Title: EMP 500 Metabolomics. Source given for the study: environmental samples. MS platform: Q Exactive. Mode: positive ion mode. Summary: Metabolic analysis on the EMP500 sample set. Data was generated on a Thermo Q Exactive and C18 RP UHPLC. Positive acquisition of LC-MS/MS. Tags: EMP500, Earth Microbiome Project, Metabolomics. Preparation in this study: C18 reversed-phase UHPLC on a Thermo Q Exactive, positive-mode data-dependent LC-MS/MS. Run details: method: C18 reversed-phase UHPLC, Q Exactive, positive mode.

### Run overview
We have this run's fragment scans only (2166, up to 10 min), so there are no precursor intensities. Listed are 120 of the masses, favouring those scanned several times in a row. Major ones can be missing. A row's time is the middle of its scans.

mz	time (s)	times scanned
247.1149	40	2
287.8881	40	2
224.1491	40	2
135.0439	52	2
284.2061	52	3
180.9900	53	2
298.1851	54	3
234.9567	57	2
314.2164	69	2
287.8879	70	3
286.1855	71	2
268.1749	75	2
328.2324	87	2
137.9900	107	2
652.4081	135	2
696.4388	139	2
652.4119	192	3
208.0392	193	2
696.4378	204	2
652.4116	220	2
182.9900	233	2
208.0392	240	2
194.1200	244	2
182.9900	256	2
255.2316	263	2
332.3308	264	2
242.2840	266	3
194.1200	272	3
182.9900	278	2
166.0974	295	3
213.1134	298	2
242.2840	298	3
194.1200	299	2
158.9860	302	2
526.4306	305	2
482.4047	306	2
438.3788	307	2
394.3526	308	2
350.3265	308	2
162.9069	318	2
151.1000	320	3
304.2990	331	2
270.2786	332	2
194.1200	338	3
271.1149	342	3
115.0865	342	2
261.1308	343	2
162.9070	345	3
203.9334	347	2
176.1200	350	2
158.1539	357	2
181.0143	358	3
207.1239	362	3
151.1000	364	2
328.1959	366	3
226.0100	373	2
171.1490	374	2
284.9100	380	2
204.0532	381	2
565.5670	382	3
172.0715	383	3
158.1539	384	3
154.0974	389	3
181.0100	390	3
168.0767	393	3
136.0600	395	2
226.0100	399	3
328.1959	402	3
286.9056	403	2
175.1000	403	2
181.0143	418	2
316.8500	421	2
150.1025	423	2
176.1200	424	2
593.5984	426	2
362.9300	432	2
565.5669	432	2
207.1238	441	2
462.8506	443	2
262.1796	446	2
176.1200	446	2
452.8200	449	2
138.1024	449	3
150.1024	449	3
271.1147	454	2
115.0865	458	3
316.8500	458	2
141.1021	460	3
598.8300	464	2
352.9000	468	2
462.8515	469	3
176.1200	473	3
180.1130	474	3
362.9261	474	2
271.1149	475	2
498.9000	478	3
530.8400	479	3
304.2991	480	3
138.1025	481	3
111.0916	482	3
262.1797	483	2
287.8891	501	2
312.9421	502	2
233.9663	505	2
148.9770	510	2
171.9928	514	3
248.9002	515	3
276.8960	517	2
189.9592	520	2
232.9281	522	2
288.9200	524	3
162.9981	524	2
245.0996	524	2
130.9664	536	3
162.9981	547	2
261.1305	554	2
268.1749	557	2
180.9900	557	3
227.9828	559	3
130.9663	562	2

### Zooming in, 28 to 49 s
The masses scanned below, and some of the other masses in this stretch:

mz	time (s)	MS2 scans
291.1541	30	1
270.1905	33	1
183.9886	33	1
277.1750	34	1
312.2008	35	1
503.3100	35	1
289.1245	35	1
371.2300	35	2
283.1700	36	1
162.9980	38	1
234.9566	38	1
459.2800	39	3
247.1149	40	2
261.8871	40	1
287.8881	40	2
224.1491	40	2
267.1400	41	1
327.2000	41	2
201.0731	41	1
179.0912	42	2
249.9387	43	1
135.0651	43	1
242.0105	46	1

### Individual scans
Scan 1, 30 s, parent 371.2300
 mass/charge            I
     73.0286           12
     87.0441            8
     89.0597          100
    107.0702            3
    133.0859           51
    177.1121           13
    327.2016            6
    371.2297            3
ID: Likely Octaethylene glycol, OCCOCCOCCOCCOCCOCCOCCOCCO or a close isomer (C16H34O9, [M+H]+).
Candidates for C16H34O9 [M+H]+, with the chance of each: 0.46 Octaethylene glycol, OCCOCCOCCOCCOCCOCCOCCOCCO | 0.54 other
Annotated peaks: m/z 73.0286 C3H5O2+ | m/z 87.0441 C4H7O2+ | m/z 89.0597 C4H9O2+ | m/z 177.1121 C8H17O4+ | m/z 327.2016 C14H31O8+ (C2H4O lost) | m/z 371.2297 precursor

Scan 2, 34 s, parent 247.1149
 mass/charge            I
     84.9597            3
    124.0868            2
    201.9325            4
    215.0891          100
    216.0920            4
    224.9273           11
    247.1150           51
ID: Best ion formula, uncertain: C9H20NaO6+.
Annotated peaks: m/z 215.0891 C8H16NaO5+ (CH4O lost) | m/z 247.1150 precursor

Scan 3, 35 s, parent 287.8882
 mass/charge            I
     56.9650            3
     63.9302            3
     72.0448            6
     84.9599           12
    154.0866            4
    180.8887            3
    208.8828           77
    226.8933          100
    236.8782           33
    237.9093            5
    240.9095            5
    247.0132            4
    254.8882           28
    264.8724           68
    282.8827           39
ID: Likely inorganic or metal-containing ion.

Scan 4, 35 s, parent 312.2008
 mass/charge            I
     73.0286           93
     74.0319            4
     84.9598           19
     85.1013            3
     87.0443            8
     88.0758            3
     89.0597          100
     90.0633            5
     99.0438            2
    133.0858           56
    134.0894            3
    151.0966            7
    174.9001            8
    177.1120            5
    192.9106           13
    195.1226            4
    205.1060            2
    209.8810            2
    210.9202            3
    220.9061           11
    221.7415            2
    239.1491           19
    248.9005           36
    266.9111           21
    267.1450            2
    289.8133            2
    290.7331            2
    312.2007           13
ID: Ion C13H30NO7+, likely [M+NH4]+ of C13H26O7; structure open.
Candidates for C13H26O7 [M+NH4]+, with the chance of each: 0.17 O=CCCOCCOCCOCCOCCOCCO (in silico) | 0.06 OCCOCCOCCOCCOCCOCC1CO1 | 0.77 other
Annotated peaks: m/z 73.0286 C3H5O2+ | m/z 87.0443 C4H7O2+ | m/z 89.0597 C4H9O2+ | m/z 151.0966 C6H15O4+ | m/z 177.1120 C8H17O4+ | m/z 239.1491 C10H23O6+ (C3H7NO lost) | m/z 312.2007 precursor

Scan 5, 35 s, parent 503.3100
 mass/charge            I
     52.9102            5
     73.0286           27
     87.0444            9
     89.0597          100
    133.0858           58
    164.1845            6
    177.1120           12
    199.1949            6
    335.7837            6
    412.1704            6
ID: Low-mass fragments fit 89.0597 C4H9O2+, 87.0444 C4H7O2+, 73.0286 C3H5O2+. Ranked ion formulas (unconfirmed): C28H43N2O6+ 0.10.

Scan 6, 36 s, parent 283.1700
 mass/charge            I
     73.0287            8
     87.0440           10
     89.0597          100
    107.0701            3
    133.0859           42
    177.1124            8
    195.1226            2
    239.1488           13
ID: Low-mass fragments fit 89.0597 C4H9O2+, 87.0440 C4H7O2+, 73.0287 C3H5O2+.

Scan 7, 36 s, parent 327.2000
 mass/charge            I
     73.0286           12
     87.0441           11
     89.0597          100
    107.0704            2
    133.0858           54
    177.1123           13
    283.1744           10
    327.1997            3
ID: [M+H]+ of C14H30O8, probably heptaethylene glycol, OCCOCCOCCOCCOCCOCCOCCO. Class: Organooxygen compounds.
Candidates for C14H30O8 [M+H]+, with the chance of each: 0.74 heptaethylene glycol, OCCOCCOCCOCCOCCOCCOCCO | 0.26 other
Annotated peaks: m/z 73.0286 C3H5O2+ | m/z 87.0441 C4H7O2+ | m/z 89.0597 C4H9O2+ (piece *CCOCCO) | m/z 177.1123 C8H17O4+ (piece *CCOCCOCCOCCO) | m/z 283.1744 C12H27O7+ (C2H4O lost) | m/z 327.1997 precursor

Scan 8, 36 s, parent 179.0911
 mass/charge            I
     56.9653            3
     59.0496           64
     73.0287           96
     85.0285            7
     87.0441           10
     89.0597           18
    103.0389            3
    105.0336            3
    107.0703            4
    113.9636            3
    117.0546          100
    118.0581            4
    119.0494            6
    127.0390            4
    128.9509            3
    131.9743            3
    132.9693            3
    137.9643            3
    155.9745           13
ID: Ion C7H15O5+, likely [M+H]+ of C7H14O5; structure open.
Candidates for C7H14O5 [M+H]+, with the chance of each: 0.07 2-(2-hydroxyethoxy)ethyl 2-methoxyacetate, COCC(=O)OCCOCCO | 0.06 methyl 2-[2-(2-hydroxyethoxy)ethoxy]acetate, COC(=O)COCCOCCO | 0.87 other
Annotated peaks: m/z 59.0496 C3H7O+ | m/z 73.0287 C3H5O2+ | m/z 85.0285 C4H5O2+ | m/z 87.0441 C4H7O2+ (C3H8O3 lost) | m/z 89.0597 C4H9O2+ (C3H6O3 lost) | m/z 117.0546 C5H9O3+ (C2H6O2 lost) | m/z 127.0390 C6H7O3+

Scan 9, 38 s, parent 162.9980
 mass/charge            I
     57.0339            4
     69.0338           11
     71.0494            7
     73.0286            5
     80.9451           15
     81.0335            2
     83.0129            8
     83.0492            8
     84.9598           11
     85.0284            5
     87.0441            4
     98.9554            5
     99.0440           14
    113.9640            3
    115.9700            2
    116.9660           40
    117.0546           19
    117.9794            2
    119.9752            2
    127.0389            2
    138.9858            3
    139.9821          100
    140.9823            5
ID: Likely inorganic or metal-containing ion. This scan alone may not settle the call.

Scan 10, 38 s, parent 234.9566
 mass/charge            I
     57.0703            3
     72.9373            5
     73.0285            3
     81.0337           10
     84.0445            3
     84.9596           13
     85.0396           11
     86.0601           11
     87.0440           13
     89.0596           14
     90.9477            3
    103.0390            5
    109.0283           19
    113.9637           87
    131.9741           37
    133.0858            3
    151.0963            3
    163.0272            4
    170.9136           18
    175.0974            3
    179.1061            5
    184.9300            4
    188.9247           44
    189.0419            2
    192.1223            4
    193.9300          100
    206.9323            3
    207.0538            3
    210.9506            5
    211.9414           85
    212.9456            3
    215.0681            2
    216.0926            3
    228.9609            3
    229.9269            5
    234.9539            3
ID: Likely inorganic or metal-containing ion.

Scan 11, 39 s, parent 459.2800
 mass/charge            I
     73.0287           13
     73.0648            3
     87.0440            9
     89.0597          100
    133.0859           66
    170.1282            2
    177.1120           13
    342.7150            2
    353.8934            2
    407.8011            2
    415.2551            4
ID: [M+H]+ of C20H42O11; best candidate, uncertain: decaethylene glycol, OCCOCCOCCOCCOCCOCCOCCOCCOCCOCCO. Class: Organooxygen compounds.
Candidates for C20H42O11 [M+H]+, with the chance of each: 0.66 decaethylene glycol, OCCOCCOCCOCCOCCOCCOCCOCCOCCOCCO | 0.34 other
Annotated peaks: m/z 73.0287 C3H5O2+ | m/z 87.0440 C4H7O2+ | m/z 89.0597 C4H9O2+ | m/z 177.1120 C8H17O4+

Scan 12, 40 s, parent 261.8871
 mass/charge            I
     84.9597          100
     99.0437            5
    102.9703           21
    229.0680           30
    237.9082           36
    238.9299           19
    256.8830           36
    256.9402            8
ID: Likely inorganic or metal-containing ion.

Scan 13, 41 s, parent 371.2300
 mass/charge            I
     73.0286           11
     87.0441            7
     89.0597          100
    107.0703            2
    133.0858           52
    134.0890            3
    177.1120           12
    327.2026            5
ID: Likely Octaethylene glycol, OCCOCCOCCOCCOCCOCCOCCOCCO or a close isomer (C16H34O9, [M+H]+).
Candidates for C16H34O9 [M+H]+, with the chance of each: 0.46 Octaethylene glycol, OCCOCCOCCOCCOCCOCCOCCOCCO | 0.54 other
Annotated peaks: m/z 73.0286 C3H5O2+ | m/z 87.0441 C4H7O2+ | m/z 89.0597 C4H9O2+ | m/z 177.1120 C8H17O4+ | m/z 327.2026 C14H31O8+ (C2H4O lost)

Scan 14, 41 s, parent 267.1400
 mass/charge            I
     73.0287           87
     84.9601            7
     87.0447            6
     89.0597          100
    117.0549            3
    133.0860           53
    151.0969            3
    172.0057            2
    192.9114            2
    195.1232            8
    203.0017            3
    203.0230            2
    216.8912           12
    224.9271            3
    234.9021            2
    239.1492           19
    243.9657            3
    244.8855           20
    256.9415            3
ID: Low-mass fragments fit 89.0597 C4H9O2+, 87.0447 C4H7O2+, 73.0287 C3H5O2+.

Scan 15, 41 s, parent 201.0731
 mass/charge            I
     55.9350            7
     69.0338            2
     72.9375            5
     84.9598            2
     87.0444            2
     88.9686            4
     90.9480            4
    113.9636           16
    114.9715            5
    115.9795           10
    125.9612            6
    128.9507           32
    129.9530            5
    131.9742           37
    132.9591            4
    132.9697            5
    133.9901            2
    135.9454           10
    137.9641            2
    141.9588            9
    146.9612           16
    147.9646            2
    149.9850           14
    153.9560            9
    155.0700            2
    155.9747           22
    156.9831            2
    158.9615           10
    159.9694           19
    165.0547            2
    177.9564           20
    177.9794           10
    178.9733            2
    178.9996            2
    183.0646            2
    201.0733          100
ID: The ion is C7H14NaO5+. This ion alone may not settle the call. Some main peaks are unassigned, so the spectrum may be mixed.

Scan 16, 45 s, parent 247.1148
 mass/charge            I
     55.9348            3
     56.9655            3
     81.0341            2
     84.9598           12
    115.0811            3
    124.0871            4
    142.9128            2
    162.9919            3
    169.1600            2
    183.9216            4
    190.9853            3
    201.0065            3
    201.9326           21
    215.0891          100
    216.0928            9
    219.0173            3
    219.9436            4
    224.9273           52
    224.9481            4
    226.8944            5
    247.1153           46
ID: Best ion formula, uncertain: C9H20NaO6+. This scan alone may not settle the call.
Annotated peaks: m/z 215.0891 C8H16NaO5+ (CH4O lost) | m/z 247.1153 precursor

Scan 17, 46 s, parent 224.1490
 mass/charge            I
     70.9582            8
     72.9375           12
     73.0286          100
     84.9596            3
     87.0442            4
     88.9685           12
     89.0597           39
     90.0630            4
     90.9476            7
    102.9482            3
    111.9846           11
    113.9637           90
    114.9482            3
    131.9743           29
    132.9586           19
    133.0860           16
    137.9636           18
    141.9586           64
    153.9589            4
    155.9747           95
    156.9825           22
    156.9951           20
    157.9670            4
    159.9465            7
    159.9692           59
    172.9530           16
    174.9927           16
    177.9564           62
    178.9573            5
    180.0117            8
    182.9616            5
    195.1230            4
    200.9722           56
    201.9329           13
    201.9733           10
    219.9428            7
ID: Best ion formula, uncertain: C9H22NO5+. Some main peaks are unassigned, so the spectrum may be mixed.

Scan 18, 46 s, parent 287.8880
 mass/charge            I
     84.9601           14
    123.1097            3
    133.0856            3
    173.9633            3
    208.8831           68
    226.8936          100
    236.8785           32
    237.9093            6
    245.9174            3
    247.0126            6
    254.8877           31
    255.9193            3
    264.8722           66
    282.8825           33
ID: Likely inorganic or metal-containing ion.

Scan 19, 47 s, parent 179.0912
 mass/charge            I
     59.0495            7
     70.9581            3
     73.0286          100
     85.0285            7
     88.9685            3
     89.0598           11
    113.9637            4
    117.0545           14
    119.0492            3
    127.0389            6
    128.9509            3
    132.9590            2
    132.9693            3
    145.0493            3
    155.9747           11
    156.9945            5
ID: Ion C7H15O5+, likely [M+H]+ of C7H14O5; structure open. This scan alone may not settle the call.
Candidates for C7H14O5 [M+H]+, with the chance of each: 0.16 2-ethoxyoxane-3,4,5-triol, CCOC1OCC(O)C(O)C1O | 0.04 5,6-dimethoxyoxane-3,4-diol, COC1OCC(O)C(O)C1OC | 0.80 other
Annotated peaks: m/z 59.0495 C3H7O+ | m/z 73.0286 C3H5O2+ | m/z 85.0285 C4H5O2+ | m/z 89.0598 C4H9O2+ (C3H6O3 lost) | m/z 117.0545 C5H9O3+ (C2H6O2 lost) | m/z 127.0389 C6H7O3+

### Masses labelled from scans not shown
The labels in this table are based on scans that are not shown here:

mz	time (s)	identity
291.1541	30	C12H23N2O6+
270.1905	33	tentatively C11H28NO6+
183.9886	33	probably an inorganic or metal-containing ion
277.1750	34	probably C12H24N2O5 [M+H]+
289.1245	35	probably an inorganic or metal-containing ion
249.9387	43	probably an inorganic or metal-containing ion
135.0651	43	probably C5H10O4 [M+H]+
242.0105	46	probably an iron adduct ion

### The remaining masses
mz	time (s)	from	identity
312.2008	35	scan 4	probably C13H26O7 [M+NH4]+
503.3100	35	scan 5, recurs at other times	no label (perhaps background, or a peak's tail)
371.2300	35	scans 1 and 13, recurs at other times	likely Octaethylene glycol or an isomer, C16H34O9 [M+H]+, usually a lab contaminant (perhaps background, or a peak's tail)
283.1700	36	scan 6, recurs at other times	no label (perhaps background, or a peak's tail)
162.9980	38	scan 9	probably an inorganic or metal-containing ion
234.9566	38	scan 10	probably an inorganic or metal-containing ion
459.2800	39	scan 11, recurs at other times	tentatively decaethylene glycol, C20H42O11 [M+H]+, usually a lab contaminant (perhaps background, or a peak's tail)
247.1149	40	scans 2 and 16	tentatively C9H20NaO6+
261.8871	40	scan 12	probably an inorganic or metal-containing ion
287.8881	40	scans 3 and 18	probably an inorganic or metal-containing ion
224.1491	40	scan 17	tentatively C9H22NO5+ (the spectrum may be mixed)
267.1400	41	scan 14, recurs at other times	no label (perhaps background, or a peak's tail)
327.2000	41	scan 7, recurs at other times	likely heptaethylene glycol, C14H30O8 [M+H]+, usually a lab contaminant (perhaps background, or a peak's tail)
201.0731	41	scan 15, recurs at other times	probably C7H14NaO5+ (the spectrum may be mixed) (perhaps background, or a peak's tail)
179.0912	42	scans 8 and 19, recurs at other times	probably C7H14O5 [M+H]+ (perhaps background, or a peak's tail)